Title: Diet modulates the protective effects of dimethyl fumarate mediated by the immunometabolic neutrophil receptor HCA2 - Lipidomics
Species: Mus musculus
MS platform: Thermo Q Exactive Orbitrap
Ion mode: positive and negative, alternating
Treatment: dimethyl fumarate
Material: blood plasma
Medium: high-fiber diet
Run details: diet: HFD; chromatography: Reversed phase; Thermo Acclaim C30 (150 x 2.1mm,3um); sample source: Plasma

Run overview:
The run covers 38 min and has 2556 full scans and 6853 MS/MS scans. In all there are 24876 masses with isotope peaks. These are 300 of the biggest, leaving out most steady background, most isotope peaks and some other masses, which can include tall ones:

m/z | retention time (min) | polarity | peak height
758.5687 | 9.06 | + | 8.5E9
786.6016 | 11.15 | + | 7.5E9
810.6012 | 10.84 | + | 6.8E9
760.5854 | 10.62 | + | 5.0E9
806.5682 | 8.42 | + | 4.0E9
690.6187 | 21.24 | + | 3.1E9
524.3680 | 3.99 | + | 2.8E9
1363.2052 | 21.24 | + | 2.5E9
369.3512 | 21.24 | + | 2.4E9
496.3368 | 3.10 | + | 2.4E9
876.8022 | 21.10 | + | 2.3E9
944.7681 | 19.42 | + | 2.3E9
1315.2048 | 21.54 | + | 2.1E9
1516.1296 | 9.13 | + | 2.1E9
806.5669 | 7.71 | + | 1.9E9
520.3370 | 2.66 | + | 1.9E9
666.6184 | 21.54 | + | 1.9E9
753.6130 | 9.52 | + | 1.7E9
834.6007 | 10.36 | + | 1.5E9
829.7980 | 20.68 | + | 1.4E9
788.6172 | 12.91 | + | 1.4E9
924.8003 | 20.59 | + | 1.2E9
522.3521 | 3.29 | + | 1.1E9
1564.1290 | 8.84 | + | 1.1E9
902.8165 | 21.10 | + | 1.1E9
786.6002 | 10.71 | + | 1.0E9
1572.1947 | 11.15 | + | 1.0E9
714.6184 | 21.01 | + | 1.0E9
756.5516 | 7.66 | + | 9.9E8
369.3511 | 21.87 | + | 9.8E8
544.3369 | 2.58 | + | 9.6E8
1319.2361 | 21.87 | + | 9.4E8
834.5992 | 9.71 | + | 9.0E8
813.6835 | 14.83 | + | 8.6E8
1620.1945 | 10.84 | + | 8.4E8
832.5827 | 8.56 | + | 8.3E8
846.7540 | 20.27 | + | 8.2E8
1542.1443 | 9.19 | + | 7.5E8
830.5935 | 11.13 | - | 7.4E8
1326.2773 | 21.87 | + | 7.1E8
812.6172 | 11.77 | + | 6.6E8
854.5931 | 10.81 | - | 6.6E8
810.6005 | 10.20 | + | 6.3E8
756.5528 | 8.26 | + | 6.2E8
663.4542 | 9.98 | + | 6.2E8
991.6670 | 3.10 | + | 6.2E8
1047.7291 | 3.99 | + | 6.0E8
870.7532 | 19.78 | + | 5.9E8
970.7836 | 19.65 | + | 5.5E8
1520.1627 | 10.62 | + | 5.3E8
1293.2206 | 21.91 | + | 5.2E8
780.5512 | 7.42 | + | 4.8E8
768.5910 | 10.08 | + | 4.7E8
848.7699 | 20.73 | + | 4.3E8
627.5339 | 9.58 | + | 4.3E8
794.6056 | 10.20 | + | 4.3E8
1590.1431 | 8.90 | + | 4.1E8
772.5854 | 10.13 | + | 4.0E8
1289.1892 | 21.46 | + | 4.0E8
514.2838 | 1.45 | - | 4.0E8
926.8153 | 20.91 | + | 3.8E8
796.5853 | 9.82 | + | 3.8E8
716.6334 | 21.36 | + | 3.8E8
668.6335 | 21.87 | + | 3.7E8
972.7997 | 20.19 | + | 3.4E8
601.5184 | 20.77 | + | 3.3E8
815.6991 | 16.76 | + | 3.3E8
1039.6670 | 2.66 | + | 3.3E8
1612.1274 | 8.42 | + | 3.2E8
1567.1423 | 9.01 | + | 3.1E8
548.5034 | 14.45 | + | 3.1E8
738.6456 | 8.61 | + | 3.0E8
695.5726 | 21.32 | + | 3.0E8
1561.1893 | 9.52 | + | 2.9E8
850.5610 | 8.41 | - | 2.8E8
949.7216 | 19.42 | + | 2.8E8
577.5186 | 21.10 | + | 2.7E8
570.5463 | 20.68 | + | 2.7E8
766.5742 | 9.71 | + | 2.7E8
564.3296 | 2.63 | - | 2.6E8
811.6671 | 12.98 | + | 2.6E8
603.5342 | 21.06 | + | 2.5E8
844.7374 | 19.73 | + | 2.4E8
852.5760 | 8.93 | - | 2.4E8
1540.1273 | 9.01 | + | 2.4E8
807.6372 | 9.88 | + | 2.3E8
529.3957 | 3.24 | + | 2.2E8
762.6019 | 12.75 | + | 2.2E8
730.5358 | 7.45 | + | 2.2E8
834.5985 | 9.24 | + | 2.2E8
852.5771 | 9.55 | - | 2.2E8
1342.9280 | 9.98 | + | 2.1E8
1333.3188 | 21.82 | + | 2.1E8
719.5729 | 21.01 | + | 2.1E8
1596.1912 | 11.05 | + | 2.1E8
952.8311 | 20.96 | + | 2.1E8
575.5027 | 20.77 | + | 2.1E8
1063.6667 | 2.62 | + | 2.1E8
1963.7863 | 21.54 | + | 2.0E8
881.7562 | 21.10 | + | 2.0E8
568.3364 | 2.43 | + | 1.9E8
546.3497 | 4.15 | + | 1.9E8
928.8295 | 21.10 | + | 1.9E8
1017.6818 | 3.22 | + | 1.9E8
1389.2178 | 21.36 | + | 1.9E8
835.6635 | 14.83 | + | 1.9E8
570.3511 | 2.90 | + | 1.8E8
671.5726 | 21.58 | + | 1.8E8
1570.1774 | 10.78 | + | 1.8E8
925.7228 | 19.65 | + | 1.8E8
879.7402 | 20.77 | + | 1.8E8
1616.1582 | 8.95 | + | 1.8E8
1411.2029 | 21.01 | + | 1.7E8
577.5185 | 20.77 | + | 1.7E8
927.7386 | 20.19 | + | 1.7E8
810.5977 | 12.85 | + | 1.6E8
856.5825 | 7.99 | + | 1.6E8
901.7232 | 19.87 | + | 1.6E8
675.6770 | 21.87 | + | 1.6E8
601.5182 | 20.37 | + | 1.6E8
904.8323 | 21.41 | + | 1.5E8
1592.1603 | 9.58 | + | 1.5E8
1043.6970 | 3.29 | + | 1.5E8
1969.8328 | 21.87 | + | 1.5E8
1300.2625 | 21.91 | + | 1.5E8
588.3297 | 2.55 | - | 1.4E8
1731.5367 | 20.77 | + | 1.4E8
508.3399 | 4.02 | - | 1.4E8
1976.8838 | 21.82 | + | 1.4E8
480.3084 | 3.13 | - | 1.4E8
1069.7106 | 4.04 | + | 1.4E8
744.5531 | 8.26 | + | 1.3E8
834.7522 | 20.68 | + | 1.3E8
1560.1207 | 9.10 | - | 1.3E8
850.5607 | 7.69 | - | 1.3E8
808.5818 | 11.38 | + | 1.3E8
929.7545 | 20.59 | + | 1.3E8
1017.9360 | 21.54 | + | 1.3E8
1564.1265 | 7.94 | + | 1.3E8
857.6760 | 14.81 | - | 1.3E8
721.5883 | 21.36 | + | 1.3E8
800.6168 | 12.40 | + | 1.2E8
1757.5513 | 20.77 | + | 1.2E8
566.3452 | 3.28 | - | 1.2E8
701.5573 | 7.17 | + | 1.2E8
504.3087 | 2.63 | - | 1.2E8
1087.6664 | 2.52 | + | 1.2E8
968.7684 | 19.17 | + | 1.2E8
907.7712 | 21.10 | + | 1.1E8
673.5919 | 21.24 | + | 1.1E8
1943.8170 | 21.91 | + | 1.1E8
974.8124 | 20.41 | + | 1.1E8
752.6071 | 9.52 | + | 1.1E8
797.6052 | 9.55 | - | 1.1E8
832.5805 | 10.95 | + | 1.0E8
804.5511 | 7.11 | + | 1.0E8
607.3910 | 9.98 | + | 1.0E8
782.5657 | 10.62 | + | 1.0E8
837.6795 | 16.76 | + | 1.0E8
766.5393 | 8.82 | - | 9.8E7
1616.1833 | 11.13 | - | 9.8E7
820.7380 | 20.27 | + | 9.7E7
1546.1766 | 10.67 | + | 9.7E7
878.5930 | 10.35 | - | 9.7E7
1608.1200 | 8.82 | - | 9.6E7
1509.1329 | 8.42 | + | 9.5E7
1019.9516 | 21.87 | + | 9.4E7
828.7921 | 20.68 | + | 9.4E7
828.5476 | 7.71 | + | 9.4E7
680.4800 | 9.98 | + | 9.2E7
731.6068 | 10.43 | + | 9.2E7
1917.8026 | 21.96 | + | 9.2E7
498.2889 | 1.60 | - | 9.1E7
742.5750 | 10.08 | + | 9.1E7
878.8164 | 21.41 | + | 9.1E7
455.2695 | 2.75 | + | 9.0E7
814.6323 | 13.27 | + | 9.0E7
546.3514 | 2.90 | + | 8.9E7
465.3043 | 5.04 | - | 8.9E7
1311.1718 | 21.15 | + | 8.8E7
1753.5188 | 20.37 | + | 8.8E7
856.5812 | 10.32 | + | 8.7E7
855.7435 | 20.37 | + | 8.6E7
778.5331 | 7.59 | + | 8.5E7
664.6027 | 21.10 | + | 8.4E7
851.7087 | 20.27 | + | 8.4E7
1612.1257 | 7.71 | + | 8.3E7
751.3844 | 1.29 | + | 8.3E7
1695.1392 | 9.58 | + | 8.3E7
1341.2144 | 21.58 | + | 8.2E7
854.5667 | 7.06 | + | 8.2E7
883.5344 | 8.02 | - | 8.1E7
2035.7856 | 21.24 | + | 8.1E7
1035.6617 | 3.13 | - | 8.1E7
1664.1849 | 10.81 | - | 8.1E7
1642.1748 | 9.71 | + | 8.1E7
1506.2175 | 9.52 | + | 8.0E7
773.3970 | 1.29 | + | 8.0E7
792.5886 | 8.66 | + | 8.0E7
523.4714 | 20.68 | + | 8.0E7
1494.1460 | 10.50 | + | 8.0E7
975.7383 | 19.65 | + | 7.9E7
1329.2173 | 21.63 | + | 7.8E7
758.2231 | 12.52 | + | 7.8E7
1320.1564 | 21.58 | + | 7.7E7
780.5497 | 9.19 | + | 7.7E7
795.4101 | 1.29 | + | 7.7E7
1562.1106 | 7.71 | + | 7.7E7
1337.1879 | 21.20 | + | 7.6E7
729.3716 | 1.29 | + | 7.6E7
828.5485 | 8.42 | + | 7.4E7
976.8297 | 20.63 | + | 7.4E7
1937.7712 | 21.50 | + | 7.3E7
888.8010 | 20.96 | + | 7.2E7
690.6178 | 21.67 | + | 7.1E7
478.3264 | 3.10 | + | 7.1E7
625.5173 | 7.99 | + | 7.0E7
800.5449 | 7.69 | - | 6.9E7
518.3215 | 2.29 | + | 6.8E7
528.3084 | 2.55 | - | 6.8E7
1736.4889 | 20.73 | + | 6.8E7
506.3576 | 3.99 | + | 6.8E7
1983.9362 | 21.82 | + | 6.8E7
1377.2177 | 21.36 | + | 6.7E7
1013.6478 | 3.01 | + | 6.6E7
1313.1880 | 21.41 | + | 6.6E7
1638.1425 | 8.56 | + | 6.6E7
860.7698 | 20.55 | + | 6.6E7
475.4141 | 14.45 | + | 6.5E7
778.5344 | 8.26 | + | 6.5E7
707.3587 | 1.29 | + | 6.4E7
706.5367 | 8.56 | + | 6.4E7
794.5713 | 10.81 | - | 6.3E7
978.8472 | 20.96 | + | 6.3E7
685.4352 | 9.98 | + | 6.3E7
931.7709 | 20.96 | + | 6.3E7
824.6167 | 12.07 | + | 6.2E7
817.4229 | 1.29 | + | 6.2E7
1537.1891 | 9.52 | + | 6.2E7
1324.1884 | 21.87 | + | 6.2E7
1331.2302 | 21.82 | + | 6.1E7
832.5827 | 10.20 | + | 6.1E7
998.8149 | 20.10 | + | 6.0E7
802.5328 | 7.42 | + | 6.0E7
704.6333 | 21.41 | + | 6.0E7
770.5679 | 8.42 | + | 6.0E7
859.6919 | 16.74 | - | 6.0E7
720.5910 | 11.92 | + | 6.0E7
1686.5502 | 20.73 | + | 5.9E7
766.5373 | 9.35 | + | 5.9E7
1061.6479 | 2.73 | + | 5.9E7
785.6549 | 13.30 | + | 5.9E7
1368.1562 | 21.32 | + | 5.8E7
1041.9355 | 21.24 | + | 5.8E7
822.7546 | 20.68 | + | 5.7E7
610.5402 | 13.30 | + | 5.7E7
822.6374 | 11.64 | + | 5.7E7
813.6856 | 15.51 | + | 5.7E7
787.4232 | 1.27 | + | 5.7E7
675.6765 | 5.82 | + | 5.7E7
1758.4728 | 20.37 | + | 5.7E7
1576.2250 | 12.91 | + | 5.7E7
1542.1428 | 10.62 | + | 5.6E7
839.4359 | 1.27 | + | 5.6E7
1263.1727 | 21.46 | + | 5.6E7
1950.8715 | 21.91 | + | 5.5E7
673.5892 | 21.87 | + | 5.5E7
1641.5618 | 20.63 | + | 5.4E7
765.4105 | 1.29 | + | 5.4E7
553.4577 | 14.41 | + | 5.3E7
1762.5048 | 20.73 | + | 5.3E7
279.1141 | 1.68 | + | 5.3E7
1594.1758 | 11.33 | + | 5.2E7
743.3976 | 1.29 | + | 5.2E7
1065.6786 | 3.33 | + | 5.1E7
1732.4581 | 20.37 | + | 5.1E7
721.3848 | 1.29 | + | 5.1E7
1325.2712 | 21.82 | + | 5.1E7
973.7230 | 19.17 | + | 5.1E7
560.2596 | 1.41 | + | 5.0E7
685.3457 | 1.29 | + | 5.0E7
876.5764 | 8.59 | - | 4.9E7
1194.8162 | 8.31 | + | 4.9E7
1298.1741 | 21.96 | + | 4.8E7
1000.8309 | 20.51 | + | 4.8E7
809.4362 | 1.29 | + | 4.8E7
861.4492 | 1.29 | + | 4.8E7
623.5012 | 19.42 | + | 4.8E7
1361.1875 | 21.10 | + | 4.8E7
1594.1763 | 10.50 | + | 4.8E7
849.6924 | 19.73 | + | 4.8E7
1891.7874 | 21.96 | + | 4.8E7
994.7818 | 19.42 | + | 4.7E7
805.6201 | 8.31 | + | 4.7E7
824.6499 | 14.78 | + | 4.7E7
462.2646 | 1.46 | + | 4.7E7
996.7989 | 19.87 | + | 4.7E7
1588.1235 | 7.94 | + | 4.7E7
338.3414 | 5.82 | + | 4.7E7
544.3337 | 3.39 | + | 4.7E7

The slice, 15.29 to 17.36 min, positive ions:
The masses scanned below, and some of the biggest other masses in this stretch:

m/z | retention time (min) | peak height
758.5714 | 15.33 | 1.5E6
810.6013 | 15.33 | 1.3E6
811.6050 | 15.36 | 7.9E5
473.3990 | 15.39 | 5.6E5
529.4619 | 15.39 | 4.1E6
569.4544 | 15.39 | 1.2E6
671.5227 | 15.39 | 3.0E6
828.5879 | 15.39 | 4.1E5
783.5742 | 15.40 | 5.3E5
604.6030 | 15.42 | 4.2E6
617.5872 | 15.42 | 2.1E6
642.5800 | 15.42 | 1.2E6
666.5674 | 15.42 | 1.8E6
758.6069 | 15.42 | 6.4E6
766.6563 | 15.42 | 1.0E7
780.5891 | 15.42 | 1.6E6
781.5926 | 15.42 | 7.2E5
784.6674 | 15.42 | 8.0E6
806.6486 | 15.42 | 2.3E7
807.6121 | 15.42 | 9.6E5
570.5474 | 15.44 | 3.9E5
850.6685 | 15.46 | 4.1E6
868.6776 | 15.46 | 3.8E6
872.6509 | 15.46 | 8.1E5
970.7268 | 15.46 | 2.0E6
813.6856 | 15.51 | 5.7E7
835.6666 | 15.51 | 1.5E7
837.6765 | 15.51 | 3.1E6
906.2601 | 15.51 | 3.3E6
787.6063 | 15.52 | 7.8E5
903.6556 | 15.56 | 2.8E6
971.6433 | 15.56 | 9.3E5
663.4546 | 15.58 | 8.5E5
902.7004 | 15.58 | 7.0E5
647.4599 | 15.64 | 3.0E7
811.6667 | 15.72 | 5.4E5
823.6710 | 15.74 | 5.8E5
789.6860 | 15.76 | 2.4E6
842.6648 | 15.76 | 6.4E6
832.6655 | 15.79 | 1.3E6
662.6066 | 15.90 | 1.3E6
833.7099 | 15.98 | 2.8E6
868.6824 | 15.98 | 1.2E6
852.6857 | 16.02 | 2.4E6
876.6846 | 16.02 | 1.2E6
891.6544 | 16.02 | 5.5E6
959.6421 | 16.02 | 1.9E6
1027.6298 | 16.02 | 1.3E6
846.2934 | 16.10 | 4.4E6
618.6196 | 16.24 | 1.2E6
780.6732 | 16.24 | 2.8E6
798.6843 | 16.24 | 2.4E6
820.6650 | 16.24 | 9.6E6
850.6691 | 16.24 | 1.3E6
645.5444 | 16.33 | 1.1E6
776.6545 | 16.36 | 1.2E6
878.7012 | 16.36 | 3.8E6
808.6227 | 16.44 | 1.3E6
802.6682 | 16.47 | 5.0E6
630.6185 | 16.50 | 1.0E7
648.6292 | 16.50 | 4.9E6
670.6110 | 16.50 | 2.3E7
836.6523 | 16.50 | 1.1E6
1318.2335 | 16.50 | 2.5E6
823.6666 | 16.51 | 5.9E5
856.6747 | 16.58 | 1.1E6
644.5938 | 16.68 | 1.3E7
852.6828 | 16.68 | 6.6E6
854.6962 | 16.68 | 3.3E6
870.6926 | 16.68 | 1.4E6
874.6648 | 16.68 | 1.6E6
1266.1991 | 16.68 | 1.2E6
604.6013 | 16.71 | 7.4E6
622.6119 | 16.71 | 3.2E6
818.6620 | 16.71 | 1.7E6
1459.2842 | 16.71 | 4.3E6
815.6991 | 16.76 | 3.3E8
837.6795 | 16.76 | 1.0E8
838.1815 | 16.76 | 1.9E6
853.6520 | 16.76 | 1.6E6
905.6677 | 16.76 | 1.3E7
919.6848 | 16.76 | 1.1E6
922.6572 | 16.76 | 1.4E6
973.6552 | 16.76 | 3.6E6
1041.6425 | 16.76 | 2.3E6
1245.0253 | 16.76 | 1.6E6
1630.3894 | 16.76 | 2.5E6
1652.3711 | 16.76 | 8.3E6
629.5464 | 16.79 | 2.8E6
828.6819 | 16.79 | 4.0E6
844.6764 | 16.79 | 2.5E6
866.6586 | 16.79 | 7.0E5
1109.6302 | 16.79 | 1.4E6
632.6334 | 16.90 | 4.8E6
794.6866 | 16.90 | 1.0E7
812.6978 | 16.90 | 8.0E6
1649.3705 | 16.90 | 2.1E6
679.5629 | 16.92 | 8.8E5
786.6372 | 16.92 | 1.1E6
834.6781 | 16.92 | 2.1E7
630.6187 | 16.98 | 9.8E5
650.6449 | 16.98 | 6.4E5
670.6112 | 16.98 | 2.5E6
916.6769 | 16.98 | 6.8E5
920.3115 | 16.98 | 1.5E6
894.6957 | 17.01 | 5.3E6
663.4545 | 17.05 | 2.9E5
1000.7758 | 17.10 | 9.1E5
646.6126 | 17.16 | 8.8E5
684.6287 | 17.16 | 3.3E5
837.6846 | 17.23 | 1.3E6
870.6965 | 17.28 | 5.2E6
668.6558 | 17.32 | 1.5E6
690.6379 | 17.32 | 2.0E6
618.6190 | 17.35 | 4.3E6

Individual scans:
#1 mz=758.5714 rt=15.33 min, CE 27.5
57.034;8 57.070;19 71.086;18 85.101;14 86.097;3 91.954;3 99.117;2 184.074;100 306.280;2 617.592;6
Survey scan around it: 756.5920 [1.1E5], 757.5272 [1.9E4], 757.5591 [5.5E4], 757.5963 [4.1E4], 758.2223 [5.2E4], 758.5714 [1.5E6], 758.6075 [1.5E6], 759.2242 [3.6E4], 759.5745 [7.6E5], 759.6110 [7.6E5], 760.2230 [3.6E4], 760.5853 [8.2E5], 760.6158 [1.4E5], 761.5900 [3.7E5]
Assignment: Ion formula probably C42H81NO8P+. The spectrum may be mixed.
Fragment ions: 57.034 C3H5O+; 57.070 C4H9+; 71.086 C5H11+; 85.101 C6H13+; 184.074 C5H15NO4P+; 617.592 C41H77O3+

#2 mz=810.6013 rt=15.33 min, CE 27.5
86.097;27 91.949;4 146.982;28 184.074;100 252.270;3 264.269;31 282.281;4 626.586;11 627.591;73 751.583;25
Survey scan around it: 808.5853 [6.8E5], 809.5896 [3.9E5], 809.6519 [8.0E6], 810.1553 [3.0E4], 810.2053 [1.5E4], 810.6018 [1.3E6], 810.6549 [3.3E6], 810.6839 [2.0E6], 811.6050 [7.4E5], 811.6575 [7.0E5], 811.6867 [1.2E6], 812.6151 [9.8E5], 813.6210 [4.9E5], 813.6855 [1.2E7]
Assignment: Likely formula C46H84NO8P ([M+H]+, ion C46H85NO8P+). Class: Glycerophospholipids. The spectrum may be mixed.
Fragment ions: 86.097 C5H12N+; 184.074 C5H15NO4P+; 264.269 C18H34N+; 282.281 C18H36NO+
Structure candidates for C46H84NO8P [M+H]+, most likely first: CCCCCC=CCC=CCC=CCC=CCCCCCC(=O)OC(COC(=O)CCCCCCCCCCCCCCCCC)COP(=O)(O)OCCNC: 5%; CCCCCC=CCC=CCC=CCC=CCCCC(=O)OC(COC(=O)CCCCCCCCCCCCCCCCCCC)COP(=O)(O)OCCNC: 4%; none of these: 91%

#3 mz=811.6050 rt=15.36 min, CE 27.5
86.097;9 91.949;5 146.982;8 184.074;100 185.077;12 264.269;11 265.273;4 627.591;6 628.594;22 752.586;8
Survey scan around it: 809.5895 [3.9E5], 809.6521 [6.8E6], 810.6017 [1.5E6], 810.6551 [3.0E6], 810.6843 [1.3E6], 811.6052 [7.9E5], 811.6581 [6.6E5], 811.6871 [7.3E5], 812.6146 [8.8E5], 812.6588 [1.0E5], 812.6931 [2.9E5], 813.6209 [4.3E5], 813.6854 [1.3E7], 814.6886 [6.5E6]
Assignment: Tentatively the lipid PC 38:4 (C46H84NO8P, [M+H]+). What was isolated is the M+1 isotope of that ion. The spectrum may be mixed.

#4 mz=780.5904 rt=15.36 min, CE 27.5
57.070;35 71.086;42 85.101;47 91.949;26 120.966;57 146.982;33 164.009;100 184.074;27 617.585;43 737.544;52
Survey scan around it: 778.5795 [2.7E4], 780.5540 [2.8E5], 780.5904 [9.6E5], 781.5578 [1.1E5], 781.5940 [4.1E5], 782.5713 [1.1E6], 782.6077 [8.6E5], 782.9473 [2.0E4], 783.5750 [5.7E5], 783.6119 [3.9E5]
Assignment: Ion formula probably C43H84NNaO7P+. Class: Glycerophospholipids.
Fragment ions: 57.070 C4H9+; 71.086 C5H11+; 85.101 C6H13+; 146.982 C2H5NaO4P+; 164.009 C2H8NNaO4P+; 737.544 C41H79NaO7P+ loss of C2H5N

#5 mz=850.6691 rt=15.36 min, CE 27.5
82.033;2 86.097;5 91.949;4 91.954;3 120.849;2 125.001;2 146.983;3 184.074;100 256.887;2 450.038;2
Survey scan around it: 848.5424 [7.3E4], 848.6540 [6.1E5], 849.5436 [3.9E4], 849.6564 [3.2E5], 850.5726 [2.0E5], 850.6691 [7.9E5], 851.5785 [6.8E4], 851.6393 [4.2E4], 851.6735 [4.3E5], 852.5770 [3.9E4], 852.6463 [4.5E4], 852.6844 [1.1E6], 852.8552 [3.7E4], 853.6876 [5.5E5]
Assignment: Probably PC O-42:5, C50H92NO7P, as [M+H]+.
Fragment ions: 86.097 C5H12N+; 184.074 C5H15NO4P+

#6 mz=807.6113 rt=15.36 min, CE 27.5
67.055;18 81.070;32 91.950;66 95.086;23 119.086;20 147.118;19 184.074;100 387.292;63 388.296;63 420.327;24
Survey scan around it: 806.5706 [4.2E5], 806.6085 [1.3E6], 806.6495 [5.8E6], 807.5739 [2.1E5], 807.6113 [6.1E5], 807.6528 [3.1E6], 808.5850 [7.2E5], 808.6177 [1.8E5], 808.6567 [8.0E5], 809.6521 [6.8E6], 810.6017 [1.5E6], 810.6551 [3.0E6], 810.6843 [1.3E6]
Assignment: Ion formula probably C47H85NO7P+. What was isolated is the M+1 isotope of that ion. The spectrum may be mixed.

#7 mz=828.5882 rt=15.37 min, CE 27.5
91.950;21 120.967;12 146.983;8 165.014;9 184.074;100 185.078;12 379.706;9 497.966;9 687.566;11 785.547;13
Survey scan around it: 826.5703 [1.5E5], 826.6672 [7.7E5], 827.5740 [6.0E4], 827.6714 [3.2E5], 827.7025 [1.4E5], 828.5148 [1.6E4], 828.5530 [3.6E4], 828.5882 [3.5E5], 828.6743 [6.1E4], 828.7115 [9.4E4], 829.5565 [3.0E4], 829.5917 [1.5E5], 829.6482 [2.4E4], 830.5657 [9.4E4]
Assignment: Ion formula probably C47H84NNaO7P+. This ion alone may not settle the call.
Fragment ions: 146.983 C2H5NaO4P+; 785.547 C45H79NaO7P+ loss of C2H5N

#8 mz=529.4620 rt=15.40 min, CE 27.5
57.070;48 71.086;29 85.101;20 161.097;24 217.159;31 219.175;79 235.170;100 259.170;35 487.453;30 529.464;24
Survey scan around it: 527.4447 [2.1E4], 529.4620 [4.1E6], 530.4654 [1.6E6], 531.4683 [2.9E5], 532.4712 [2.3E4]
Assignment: Ion formula probably C35H61O3+.
Fragment ions: 57.070 C4H9+; 71.086 C5H11+; 85.101 C6H13+; 161.097 C11H13O+; 217.159 C15H21O+; 219.175 C15H23O+; 235.170 C15H23O2+; 259.170 C17H23O2+; 487.453 C33H59O2+ loss of C2H2O; 529.464 C35H61O3+ precursor

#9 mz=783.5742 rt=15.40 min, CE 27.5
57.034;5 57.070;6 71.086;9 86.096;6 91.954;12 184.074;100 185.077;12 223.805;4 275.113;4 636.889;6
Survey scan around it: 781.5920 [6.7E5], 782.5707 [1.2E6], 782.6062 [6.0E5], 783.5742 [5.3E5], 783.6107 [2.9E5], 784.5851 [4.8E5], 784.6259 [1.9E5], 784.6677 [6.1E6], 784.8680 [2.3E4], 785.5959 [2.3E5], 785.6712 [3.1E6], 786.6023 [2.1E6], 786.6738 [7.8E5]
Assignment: [M+H]+ of PC 36:4, C44H80NO8P. What was isolated is the M+1 isotope of that ion.

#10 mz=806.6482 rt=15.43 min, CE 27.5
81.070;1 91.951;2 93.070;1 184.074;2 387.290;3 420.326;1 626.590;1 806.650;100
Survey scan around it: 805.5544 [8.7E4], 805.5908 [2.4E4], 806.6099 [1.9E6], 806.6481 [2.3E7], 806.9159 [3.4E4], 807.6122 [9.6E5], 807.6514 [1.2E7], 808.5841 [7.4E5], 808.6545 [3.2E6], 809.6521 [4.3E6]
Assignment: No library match. No confident formula. Neutral losses: C6H12O6 to 626.590. By mass alone: 93.070 C7H9+, 81.070 C6H9+.

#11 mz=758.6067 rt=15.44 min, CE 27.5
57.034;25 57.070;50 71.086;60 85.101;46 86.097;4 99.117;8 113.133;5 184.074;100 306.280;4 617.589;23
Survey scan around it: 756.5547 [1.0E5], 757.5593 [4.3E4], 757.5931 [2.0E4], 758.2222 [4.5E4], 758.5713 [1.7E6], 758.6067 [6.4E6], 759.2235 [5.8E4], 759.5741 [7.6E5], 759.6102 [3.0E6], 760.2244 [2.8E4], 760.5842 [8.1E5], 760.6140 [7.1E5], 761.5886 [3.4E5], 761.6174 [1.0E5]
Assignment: Ion formula probably C43H85NO7P+. Class: Glycerophospholipids. This ion alone may not settle the call.
Fragment ions: 57.034 C3H5O+; 57.070 C4H9+; 71.086 C5H11+; 85.101 C6H13+; 99.117 C7H15+; 113.133 C8H17+; 184.074 C5H15NO4P+; 617.589 C41H77O3+

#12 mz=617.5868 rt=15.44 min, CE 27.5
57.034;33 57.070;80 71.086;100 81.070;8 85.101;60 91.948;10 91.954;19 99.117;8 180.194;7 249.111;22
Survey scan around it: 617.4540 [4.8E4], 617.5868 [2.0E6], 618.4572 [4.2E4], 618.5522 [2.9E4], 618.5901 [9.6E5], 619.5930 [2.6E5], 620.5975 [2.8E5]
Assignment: Elutes with scan 11, which has this ion among its fragments, so it may be a piece formed before the scan. Without that clue: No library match. Formula candidates: C41H77O3+, score 0.72; C36H77N2O5+, score 0.14. The first would be C41H76O3 as [M+H]+. Assuming C41H77O3+: assigned ions: 99.117 C7H15+, 85.101 C6H13+, 81.070 C6H9+, 71.086 C5H11+, 57.070 C4H9+, 57.034 C3H5O+.

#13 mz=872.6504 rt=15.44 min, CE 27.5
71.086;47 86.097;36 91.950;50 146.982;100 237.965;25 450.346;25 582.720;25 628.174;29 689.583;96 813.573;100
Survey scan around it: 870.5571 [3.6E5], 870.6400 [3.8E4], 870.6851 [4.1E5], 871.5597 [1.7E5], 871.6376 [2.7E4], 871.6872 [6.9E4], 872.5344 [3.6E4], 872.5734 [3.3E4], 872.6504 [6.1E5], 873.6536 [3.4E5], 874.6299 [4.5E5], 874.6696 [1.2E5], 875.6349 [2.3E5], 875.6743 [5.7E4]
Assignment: Elutes with scan 5, and together they fit one molecule, C50H92NO7P, as [M+H]+ there and [M+Na]+ here. The ion is then C50H92NNaO7P+.
Fragment ions: 71.086 C5H11+; 86.097 C5H12N+; 146.982 C2H5NaO4P+; 813.573 C47H83NaO7P+ loss of C3H9N

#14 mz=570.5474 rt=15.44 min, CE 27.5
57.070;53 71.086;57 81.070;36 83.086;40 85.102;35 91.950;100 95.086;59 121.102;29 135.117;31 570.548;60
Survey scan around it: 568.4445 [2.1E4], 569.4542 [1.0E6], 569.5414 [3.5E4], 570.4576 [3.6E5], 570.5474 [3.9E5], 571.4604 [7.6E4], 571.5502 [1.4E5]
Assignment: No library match. No confident formula. By mass alone: 135.117 C10H15+, 121.102 C9H13+, 95.086 C7H11+, 85.102 C6H13+, 83.086 C6H11+, 81.070 C6H9+, 71.086 C5H11+, 57.070 C4H9+.

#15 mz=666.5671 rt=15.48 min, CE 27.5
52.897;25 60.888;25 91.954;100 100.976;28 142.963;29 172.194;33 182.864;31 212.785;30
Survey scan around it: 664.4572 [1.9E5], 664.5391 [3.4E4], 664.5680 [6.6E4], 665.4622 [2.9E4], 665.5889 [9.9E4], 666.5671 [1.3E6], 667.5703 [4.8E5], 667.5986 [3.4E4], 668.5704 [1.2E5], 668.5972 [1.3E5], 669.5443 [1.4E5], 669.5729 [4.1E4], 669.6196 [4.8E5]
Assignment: Likely inorganic or metal-containing ion.

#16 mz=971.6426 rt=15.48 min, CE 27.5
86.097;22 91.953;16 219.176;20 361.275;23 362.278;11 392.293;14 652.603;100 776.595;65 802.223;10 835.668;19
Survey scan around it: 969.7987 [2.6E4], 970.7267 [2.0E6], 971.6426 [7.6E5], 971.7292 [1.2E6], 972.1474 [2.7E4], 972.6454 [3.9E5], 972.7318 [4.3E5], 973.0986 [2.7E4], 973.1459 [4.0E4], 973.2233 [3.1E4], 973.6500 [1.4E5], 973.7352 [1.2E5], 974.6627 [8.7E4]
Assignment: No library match. No confident formula. By mass alone: 86.097 C5H12N+. Commonly read as 86.097 (leucine or isoleucine immonium), though other structures fit. The spectrum may be mixed.

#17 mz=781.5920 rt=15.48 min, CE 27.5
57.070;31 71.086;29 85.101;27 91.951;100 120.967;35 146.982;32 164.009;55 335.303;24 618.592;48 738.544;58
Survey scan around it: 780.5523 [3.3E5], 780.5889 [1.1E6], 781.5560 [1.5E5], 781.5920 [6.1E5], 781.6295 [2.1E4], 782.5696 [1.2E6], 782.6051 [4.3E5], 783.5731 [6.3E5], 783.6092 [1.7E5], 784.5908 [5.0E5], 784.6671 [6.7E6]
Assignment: Ion formula probably C43H84NNaO7P+. Class: Glycerophospholipids. What was isolated is the M+1 isotope of that ion.

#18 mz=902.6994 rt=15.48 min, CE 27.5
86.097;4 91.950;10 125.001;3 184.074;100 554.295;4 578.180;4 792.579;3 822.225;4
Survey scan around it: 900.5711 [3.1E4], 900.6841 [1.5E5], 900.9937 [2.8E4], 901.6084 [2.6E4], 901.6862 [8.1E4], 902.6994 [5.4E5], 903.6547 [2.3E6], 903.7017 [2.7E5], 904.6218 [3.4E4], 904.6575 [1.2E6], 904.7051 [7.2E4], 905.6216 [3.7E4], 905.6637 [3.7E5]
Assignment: Likely formula C54H96NO7P ([M+H]+, ion C54H97NO7P+).
Fragment ions: 86.097 C5H12N+; 184.074 C5H15NO4P+

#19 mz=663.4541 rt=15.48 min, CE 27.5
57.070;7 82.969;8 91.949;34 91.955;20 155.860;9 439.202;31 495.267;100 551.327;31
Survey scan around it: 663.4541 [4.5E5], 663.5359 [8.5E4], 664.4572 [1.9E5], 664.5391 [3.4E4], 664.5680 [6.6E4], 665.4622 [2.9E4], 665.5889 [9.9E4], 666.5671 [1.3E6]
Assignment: [M+H]+ of C42H63O4P; best candidate, uncertain: Tris(2,4-di-tert-butylphenyl)phosphate, CC(C)(C)c1ccc(OP(=O)(Oc2ccc(C(C)(C)C)cc2C(C)(C)C)Oc2ccc(C(C)(C)C)cc2C(C)(C)C)c(C(C)(C)C)c1.
Fragment ions: 57.070 C4H9+; 439.202 C26H32O4P+; 495.267 C30H40O4P+; 551.327 C34H48O4P+
Structure candidates for C42H63O4P [M+H]+, most likely first: Tris(2,4-di-tert-butylphenyl)phosphate, CC(C)(C)c1ccc(OP(=O)(Oc2ccc(C(C)(C)C)cc2C(C)(C)C)Oc2ccc(C(C)(C)C)cc2C(C)(C)C)c(C(C)(C)C)c1: 67%; tris(3,5-ditert-butylphenyl) phosphate, CC(C)(C)c1cc(OP(=O)(Oc2cc(C(C)(C)C)cc(C(C)(C)C)c2)Oc2cc(C(C)(C)C)cc(C(C)(C)C)c2)cc(C(C)(C)C)c1: 7%; none of these: 26%

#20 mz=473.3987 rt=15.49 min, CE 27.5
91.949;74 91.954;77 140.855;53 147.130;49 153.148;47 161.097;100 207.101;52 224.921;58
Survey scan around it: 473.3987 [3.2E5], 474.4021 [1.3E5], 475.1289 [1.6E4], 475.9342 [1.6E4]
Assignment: Tentatively alpha-TOCHOPHERYL ACETATE, CC(=O)Oc1c(C)c(C)c2c(c1C)CCC(C)(CCCC(C)CCCC(C)CCCC(C)C)O2 or a related isomer (C31H52O3, [M+H]+). Some main peaks are unassigned, so the spectrum may be mixed.

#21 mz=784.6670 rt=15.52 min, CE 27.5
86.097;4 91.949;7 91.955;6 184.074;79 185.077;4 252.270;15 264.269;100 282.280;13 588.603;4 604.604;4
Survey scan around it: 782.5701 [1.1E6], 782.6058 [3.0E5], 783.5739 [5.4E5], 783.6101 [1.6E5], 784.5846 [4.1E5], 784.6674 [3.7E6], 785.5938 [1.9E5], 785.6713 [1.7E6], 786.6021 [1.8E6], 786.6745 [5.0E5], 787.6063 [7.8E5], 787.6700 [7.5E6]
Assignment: hexosylceramide; HexCer 18:1;O2/22:0; C46H89NO8; [M+H]+. Double-bond positions are not determined.
Fragment ions: 252.270 C17H34N+; 264.269 C18H34N+; 282.280 C18H36NO+; 604.604 C40H78NO2+

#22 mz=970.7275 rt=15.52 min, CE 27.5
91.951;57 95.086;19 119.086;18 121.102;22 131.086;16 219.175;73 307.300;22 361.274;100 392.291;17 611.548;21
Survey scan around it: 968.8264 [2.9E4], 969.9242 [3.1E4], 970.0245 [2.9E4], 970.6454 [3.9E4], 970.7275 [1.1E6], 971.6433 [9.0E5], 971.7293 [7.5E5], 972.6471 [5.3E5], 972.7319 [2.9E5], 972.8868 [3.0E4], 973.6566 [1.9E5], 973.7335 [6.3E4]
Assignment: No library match. No confident formula. By mass alone: 131.086 C10H11+, 121.102 C9H13+, 119.086 C9H11+, 95.086 C7H11+.

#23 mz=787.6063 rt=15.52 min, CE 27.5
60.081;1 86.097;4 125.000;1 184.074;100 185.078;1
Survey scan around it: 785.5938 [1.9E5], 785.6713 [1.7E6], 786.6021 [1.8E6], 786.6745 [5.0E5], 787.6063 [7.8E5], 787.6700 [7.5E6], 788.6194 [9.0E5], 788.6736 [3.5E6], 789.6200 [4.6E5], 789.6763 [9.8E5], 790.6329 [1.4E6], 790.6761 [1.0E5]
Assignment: Composition C44H85NO8P+; not identified further. What was isolated is the M+1 isotope of that ion. The spectrum may be mixed.

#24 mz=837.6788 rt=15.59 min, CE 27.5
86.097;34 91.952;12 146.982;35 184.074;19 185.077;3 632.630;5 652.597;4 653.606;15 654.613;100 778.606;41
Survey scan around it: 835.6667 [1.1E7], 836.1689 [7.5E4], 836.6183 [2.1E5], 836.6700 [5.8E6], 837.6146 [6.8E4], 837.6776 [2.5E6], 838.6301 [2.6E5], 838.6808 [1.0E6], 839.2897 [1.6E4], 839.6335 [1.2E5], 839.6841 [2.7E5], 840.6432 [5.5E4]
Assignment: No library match. No confident formula. Neutral losses: C3H9N to 778.606. By mass alone: 86.097 C5H12N+.

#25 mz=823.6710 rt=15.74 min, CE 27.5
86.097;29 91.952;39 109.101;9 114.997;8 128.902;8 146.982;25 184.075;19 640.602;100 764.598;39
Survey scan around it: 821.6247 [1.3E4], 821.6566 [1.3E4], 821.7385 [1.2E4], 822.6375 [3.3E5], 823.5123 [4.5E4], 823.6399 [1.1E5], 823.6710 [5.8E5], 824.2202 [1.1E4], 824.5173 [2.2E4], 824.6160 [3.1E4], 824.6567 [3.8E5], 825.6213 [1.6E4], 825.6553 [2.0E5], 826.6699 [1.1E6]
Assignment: Likely formula C46H93N2O6P ([M+Na]+, ion C46H93N2NaO6P+). Class: Sphingolipids. This scan alone may not settle the call.
Fragment ions: 86.097 C5H12N+; 109.101 C8H13+; 146.982 C2H5NaO4P+; 764.598 C43H84NNaO6P+ loss of C3H9N

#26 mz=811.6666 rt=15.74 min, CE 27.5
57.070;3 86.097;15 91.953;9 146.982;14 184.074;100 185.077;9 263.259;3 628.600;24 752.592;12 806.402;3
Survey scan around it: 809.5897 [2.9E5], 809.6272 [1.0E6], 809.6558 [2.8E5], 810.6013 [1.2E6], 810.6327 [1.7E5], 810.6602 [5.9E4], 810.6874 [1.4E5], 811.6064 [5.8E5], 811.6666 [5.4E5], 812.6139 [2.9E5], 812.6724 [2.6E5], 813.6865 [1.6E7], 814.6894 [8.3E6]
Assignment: Composition C45H93N2NaO6P+; not identified further. Class: Sphingolipids. This ion alone may not settle the call.
Fragment ions: 86.097 C5H12N+; 146.982 C2H5NaO4P+; 752.592 C42H84NNaO6P+ loss of C3H9N

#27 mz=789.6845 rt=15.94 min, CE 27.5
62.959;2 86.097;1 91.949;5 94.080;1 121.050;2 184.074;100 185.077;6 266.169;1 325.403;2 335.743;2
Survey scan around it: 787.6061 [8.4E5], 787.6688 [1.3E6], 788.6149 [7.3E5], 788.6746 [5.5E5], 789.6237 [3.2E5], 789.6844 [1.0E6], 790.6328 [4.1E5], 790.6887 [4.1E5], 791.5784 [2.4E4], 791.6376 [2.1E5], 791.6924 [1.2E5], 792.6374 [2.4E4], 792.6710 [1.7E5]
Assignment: Fragments are those of a sphingomyelin. Mass fits SM 40:0;O2, C45H93N2O6P, as [M+H]+. Only the total of carbons and double bonds is known.
Fragment ions: 184.074 C5H15NO4P+

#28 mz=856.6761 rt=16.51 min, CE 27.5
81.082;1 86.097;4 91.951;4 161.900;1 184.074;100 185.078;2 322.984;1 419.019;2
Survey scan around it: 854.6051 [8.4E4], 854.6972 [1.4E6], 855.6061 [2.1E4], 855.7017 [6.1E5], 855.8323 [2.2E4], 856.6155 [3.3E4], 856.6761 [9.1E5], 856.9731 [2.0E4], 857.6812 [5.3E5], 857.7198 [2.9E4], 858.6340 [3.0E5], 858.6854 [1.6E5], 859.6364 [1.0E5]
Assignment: Composition C49H95NO8P+; not identified further.
Fragment ions: 184.074 C5H15NO4P+

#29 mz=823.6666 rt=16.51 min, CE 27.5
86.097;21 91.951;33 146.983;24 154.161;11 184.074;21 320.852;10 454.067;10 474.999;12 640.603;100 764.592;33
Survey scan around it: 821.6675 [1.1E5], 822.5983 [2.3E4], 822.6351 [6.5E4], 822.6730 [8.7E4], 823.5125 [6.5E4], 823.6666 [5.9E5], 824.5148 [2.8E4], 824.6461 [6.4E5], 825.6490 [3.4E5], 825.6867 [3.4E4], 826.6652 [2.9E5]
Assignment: Tentatively the lipid SM 41:1;O2 (C46H93N2O6P, [M+Na]+). This scan alone may not settle the call.
Fragment ions: 86.097 C5H12N+; 146.983 C2H5NaO4P+; 154.161 C10H20N+; 764.592 C43H84NNaO6P+ loss of C3H9N

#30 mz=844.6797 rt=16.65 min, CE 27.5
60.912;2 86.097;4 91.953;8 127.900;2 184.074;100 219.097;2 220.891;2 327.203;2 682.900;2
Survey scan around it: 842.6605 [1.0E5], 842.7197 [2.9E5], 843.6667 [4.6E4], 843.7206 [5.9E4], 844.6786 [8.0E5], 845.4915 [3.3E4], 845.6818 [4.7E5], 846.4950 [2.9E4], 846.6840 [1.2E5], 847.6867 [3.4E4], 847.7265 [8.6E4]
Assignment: phosphatidylcholine; PC 40:1; C48H94NO8P; [M+H]+.
Fragment ions: 184.074 C5H15NO4P+

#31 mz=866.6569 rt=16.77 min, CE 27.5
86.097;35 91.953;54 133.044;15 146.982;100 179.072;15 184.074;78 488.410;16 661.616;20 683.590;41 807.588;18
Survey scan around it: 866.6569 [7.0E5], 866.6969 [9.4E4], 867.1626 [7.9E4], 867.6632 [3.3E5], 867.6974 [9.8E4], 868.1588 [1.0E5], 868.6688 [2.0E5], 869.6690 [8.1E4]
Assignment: Comes out with scan 30, and the two masses fit one molecule, C48H94NO8P, as [M+H]+ there and [M+Na]+ here. [M+Na]+ of PC 40:1, C48H94NO8P.
Fragment ions: 86.097 C5H12N+; 146.982 C2H5NaO4P+; 179.072 C10H11O3+; 807.588 C45H85NaO8P+ loss of C3H9N

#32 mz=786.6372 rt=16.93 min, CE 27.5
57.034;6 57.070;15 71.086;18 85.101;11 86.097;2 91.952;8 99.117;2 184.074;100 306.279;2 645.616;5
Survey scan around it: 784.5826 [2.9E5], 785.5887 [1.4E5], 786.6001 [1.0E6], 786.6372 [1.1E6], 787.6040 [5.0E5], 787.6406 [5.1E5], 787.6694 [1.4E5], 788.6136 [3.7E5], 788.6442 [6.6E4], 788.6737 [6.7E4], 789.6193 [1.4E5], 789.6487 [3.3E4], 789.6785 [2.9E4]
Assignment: Composition C45H89NO7P+; not identified further.
Fragment ions: 57.034 C3H5O+; 57.070 C4H9+; 71.086 C5H11+; 85.101 C6H13+; 184.074 C5H15NO4P+; 645.616 C43H81O3+

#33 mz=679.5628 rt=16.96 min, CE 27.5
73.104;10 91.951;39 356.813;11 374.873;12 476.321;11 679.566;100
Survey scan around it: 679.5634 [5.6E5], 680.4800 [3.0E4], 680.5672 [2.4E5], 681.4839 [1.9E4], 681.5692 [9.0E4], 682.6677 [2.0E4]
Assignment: Likely inorganic or metal-containing ion.

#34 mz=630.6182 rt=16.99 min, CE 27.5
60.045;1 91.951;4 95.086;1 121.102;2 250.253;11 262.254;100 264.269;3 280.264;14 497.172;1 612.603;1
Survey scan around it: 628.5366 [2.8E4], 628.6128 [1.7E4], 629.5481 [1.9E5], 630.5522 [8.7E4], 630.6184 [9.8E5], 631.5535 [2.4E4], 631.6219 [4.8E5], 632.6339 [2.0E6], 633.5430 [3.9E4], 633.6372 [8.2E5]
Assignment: Composition C42H80NO2+; not identified further. Class: Fatty Acyls.
Fragment ions: 250.253 C17H32N+; 262.254 C18H32N+; 280.264 C18H34NO+

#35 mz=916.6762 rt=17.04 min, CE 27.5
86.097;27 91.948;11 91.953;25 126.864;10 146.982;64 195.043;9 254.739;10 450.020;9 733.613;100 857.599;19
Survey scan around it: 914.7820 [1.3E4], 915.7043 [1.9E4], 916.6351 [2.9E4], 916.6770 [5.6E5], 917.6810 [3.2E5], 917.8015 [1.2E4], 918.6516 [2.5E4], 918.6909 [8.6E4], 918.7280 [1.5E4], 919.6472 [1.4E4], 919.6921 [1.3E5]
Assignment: [M+Na]+ of PC 44:4, C52H96NO8P. This ion alone may not settle the call.
Fragment ions: 86.097 C5H12N+; 146.982 C2H5NaO4P+; 857.599 C49H87NaO8P+ loss of C3H9N

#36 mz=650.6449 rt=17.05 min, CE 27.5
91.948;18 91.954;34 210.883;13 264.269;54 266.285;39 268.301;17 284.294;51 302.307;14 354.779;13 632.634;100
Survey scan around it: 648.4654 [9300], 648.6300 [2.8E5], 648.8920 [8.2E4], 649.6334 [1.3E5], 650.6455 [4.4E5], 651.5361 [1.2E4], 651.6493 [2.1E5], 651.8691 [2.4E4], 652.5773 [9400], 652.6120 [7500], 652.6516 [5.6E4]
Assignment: Likely formula C42H83NO3 ([M+H]+, ion C42H84NO3+). Class: Sphingolipids.
Fragment ions: 264.269 C18H34N+; 266.285 C18H36N+; 268.301 C18H38N+; 284.294 C18H38NO+; 302.307 C18H40NO2+; 632.634 C42H82NO2+ loss of H2O

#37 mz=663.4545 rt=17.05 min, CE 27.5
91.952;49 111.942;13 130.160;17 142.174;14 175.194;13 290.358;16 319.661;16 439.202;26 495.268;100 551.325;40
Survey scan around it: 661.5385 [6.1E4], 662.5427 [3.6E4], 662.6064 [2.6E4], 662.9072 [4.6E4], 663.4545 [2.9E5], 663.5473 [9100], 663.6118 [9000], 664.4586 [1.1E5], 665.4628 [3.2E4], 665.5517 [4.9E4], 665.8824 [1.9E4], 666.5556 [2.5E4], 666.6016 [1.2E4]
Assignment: Composition C42H64O4P+; not identified further. This scan alone may not settle the call.

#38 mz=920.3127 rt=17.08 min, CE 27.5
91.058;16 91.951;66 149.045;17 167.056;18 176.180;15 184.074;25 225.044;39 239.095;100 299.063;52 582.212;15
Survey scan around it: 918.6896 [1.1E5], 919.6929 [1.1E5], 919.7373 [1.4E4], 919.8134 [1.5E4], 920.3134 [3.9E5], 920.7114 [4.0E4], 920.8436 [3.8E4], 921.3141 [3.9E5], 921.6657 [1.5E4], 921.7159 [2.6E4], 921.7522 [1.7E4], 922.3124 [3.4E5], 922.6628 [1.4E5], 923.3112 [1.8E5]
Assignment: Likely siloxane background ion.

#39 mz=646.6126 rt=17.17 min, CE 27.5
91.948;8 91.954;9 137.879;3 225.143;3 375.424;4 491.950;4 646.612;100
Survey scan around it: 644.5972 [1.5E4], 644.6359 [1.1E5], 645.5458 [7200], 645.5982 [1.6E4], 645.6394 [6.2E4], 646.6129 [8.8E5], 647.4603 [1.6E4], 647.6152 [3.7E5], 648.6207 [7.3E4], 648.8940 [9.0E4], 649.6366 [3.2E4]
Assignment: Likely inorganic or metal-containing ion.

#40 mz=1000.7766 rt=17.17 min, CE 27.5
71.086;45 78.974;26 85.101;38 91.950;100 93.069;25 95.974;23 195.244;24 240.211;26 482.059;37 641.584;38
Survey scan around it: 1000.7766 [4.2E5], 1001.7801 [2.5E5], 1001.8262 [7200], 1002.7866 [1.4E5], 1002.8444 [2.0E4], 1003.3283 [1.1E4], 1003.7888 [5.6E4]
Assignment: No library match. No confident formula. By mass alone: 85.101 C6H13+, 71.086 C5H11+.

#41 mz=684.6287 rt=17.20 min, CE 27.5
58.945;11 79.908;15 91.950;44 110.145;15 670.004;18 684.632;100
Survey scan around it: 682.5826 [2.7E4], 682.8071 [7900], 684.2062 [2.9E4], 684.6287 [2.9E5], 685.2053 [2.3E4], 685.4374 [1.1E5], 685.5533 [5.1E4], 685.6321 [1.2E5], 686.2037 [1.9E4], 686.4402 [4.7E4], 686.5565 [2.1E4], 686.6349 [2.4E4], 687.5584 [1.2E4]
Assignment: Likely inorganic or metal-containing ion.

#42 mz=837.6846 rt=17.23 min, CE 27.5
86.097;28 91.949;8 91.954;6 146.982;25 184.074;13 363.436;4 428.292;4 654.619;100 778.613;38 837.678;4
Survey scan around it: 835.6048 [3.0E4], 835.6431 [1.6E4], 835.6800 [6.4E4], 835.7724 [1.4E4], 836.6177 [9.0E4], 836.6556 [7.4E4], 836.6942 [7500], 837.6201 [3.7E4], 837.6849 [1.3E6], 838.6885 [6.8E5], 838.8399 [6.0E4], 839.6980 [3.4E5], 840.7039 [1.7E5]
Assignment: Probably SM 42:1;O2, C47H95N2O6P, as [M+Na]+.
Fragment ions: 86.097 C5H12N+; 146.982 C2H5NaO4P+; 778.613 C44H86NNaO6P+ loss of C3H9N; 837.678 C47H95N2NaO6P+ precursor

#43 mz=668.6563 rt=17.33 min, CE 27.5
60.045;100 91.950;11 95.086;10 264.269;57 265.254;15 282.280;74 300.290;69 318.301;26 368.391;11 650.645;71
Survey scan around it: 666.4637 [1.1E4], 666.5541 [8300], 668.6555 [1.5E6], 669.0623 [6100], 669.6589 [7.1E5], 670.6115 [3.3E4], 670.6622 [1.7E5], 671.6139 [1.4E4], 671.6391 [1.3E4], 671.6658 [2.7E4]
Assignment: Tentatively the lipid Cer 42:0;O3 (C42H85NO4, [M+H]+).
Fragment ions: 60.045 C2H6NO+; 95.086 C7H11+; 264.269 C18H34N+; 265.254 C18H33O+; 282.280 C18H36NO+; 300.290 C18H38NO2+; 318.301 C18H40NO3+; 368.391 C24H50NO+; 650.645 C42H84NO3+ loss of H2O

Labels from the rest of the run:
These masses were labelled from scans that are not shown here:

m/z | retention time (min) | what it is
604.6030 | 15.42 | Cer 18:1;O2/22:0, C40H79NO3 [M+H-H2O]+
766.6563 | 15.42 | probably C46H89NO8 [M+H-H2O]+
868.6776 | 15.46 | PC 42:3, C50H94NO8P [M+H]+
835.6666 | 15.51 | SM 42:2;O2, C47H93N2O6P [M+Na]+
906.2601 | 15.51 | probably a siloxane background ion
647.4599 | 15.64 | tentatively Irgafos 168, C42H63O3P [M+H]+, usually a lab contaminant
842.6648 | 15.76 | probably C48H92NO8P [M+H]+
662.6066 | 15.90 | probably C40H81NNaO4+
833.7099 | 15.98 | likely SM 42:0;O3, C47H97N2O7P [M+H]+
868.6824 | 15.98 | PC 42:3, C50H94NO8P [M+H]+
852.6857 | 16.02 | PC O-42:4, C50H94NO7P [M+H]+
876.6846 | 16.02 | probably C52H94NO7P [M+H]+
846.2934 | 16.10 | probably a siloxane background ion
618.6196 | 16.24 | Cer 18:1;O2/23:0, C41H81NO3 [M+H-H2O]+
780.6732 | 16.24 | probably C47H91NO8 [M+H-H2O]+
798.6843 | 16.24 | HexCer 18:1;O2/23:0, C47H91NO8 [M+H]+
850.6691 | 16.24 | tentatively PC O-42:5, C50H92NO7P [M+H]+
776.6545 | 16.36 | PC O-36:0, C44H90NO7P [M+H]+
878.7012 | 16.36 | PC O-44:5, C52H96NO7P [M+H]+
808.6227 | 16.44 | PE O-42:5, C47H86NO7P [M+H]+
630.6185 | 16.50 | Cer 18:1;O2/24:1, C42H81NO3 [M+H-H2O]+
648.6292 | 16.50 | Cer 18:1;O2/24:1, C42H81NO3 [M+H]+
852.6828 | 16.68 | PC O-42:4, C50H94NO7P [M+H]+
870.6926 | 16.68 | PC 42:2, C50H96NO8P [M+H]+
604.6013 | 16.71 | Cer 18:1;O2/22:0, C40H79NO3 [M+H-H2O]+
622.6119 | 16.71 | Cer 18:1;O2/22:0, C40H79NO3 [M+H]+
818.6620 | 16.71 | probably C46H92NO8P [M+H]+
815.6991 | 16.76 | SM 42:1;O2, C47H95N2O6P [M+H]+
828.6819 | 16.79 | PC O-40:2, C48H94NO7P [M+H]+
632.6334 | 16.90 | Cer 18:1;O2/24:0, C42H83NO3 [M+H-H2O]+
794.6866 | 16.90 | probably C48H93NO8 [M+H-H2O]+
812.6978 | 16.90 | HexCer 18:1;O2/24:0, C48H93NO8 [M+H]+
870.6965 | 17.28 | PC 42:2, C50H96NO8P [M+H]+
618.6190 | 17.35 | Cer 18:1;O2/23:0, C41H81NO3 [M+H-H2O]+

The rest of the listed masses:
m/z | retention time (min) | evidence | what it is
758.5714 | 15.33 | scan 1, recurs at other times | tentatively C42H81NO8P+ (the spectrum may be mixed) (perhaps background, or a peak's tail)
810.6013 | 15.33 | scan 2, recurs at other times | probably C46H84NO8P [M+H]+ (the spectrum may be mixed) (perhaps background, or a peak's tail)
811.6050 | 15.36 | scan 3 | perhaps an isotope peak of C46H85NO8P+
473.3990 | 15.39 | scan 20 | tentatively alpha-TOCHOPHERYL ACETATE or an isomer, C31H52O3 [M+H]+ (the spectrum may be mixed)
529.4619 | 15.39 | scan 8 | tentatively C35H61O3+
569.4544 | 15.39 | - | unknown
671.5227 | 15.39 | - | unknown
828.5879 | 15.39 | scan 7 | tentatively C47H84NNaO7P+
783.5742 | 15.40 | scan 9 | perhaps an isotope peak of C44H81NO8P+
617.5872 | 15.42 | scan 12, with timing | probably an in-source fragment of the molecule that gives 758.6069 (tentatively C43H85NO7P+)
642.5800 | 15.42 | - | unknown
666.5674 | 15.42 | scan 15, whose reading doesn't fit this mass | unknown
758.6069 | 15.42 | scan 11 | tentatively C43H85NO7P+
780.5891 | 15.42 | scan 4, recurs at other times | tentatively C43H84NNaO7P+ (perhaps background, or a peak's tail)
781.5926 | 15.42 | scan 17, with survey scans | probably an isotope peak of 780.5891
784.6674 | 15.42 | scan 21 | HexCer 18:1;O2/22:0, C46H89NO8 [M+H]+
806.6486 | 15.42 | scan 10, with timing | probably [M+Na]+ of the molecule that gives 784.6674 (HexCer 18:1;O2/22:0)
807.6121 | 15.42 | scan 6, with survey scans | probably an isotope peak of 806.6094
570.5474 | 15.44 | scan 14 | unknown
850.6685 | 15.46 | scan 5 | likely PC O-42:5, C50H92NO7P [M+H]+
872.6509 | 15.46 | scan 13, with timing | probably [M+Na]+ of the molecule that gives 850.6685 (likely PC O-42:5)
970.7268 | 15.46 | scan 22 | unknown
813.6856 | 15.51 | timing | probably [M+H]+ of the molecule that gives 835.6666 (SM 42:2;O2)
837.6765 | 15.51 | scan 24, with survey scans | probably an isotope peak of 835.6666
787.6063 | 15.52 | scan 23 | perhaps an isotope peak of C44H85NO8P+
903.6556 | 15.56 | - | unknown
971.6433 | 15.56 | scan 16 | unknown
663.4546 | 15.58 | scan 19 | tentatively Tris(2,4-di-tert-butylphenyl)phosphate, C42H63O4P [M+H]+, usually a lab contaminant
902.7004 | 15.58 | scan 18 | probably C54H96NO7P [M+H]+
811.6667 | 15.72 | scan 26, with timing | probably [M+Na]+ of the molecule that gives 789.6860 (SM 40:0;O2)
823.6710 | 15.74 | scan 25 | probably C46H93N2O6P [M+Na]+
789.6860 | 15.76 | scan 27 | SM 40:0;O2, C45H93N2O6P [M+H]+
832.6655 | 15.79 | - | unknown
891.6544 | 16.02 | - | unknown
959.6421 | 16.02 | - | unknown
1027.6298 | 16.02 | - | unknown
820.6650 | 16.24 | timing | probably [M+Na]+ of the molecule that gives 798.6843 (HexCer 18:1;O2/23:0)
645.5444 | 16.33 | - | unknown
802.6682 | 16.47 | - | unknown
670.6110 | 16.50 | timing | probably [M+Na]+ of the molecule that gives 648.6292 (Cer 18:1;O2/24:1)
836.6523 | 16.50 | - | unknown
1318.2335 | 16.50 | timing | probably [2M+Na]+ of the molecule that gives 648.6292 (Cer 18:1;O2/24:1)
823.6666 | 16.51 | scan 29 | tentatively SM 41:1;O2, C46H93N2O6P [M+Na]+
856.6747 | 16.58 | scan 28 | C49H95NO8P+
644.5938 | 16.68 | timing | probably [M+Na]+ of the molecule that gives 622.6119 (Cer 18:1;O2/22:0)
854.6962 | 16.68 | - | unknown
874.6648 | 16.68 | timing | probably [M+Na]+ of the molecule that gives 852.6828 (PC O-42:4)
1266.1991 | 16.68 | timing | probably [2M+Na]+ of the molecule that gives 622.6119 (Cer 18:1;O2/22:0)
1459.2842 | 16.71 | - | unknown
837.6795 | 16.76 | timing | probably [M+Na]+ of the molecule that gives 815.6991 (SM 42:1;O2)
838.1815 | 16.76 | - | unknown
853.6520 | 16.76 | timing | probably [M+K]+ of the molecule that gives 815.6991 (SM 42:1;O2)
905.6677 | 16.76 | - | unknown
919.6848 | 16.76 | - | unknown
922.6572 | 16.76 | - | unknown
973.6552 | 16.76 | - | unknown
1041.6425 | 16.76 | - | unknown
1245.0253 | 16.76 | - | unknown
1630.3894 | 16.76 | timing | probably [2M+H]+ of the molecule that gives 815.6991 (SM 42:1;O2)
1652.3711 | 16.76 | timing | probably [2M+Na]+ of the molecule that gives 815.6991 (SM 42:1;O2)
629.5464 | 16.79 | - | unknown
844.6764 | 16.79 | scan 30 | PC 40:1, C48H94NO8P [M+H]+
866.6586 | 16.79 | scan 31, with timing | probably [M+Na]+ of the molecule that gives 844.6764 (PC 40:1)
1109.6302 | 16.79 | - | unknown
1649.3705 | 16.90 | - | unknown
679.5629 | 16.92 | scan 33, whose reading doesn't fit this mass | unknown
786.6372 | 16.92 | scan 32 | C45H89NO7P+
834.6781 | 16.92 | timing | probably [M+Na]+ of the molecule that gives 812.6978 (HexCer 18:1;O2/24:0)
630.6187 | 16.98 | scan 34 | C42H80NO2+
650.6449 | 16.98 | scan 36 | probably C42H83NO3 [M+H]+
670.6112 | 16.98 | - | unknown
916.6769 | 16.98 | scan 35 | likely PC 44:4, C52H96NO8P [M+Na]+
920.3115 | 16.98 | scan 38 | probably a siloxane background ion
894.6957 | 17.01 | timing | probably [M+H]+ of the molecule that gives 916.6769 (likely PC 44:4)
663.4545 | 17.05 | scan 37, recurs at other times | probably C42H64O4P+ (perhaps background, or a peak's tail)
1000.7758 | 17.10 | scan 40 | unknown
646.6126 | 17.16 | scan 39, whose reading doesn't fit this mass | unknown
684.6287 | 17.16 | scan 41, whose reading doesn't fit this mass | unknown
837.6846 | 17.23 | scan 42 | likely SM 42:1;O2, C47H95N2O6P [M+Na]+
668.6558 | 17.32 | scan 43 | tentatively Cer 42:0;O3, C42H85NO4 [M+H]+
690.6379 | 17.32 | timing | probably [M+Na]+ of the molecule that gives 668.6558 (tentatively Cer 42:0;O3)

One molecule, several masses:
- At 15.42 min, 2 masses probably come from one molecule, HexCer 18:1;O2/22:0 (C46H89NO8): 784.6674 [M+H]+ and 806.6486 [M+Na]+.
- At 15.46 min, 2 masses probably come from one molecule, likely PC O-42:5 (C50H92NO7P): 850.6685 [M+H]+ and 872.6509 [M+Na]+.
- At 15.51 min, 2 masses probably come from one molecule, SM 42:2;O2 (C47H93N2O6P): 835.6666 [M+Na]+ and 813.6856 [M+H]+.
- At 15.76 min, 2 masses probably come from one molecule, SM 40:0;O2 (C45H93N2O6P): 789.6860 [M+H]+ and 811.6667 [M+Na]+.
- At 16.24 min, 2 masses probably come from one molecule, HexCer 18:1;O2/23:0 (C47H91NO8): 798.6843 [M+H]+ and 820.6650 [M+Na]+.
- At 16.50 min, 3 masses probably come from one molecule, Cer 18:1;O2/24:1 (C42H81NO3): 648.6292 [M+H]+, 670.6110 [M+Na]+ and 1318.2335 [2M+Na]+.
- At 16.68 min, 2 masses probably come from one molecule, PC O-42:4 (C50H94NO7P): 852.6828 [M+H]+ and 874.6648 [M+Na]+.
- At 16.71 min, 3 masses probably come from one molecule, Cer 18:1;O2/22:0 (C40H79NO3): 622.6119 [M+H]+, 644.5938 [M+Na]+ and 1266.1991 [2M+Na]+.
- At 16.76 min, 5 masses probably come from one molecule, SM 42:1;O2 (C47H95N2O6P): 815.6991 [M+H]+, 837.6795 [M+Na]+, 853.6520 [M+K]+, 1630.3894 [2M+H]+ and 1652.3711 [2M+Na]+.
- At 16.79 min, 2 masses probably come from one molecule, PC 40:1 (C48H94NO8P): 844.6764 [M+H]+ and 866.6586 [M+Na]+.
- At 16.90 min, 2 masses probably come from one molecule, HexCer 18:1;O2/24:0 (C48H93NO8): 812.6978 [M+H]+ and 834.6781 [M+Na]+.
- At 16.98 min, 2 masses probably come from one molecule, likely PC 44:4 (C52H96NO8P): 916.6769 [M+Na]+ and 894.6957 [M+H]+.
- At 17.32 min, 2 masses probably come from one molecule, tentatively Cer 42:0;O3 (C42H85NO4): 668.6558 [M+H]+ and 690.6379 [M+Na]+.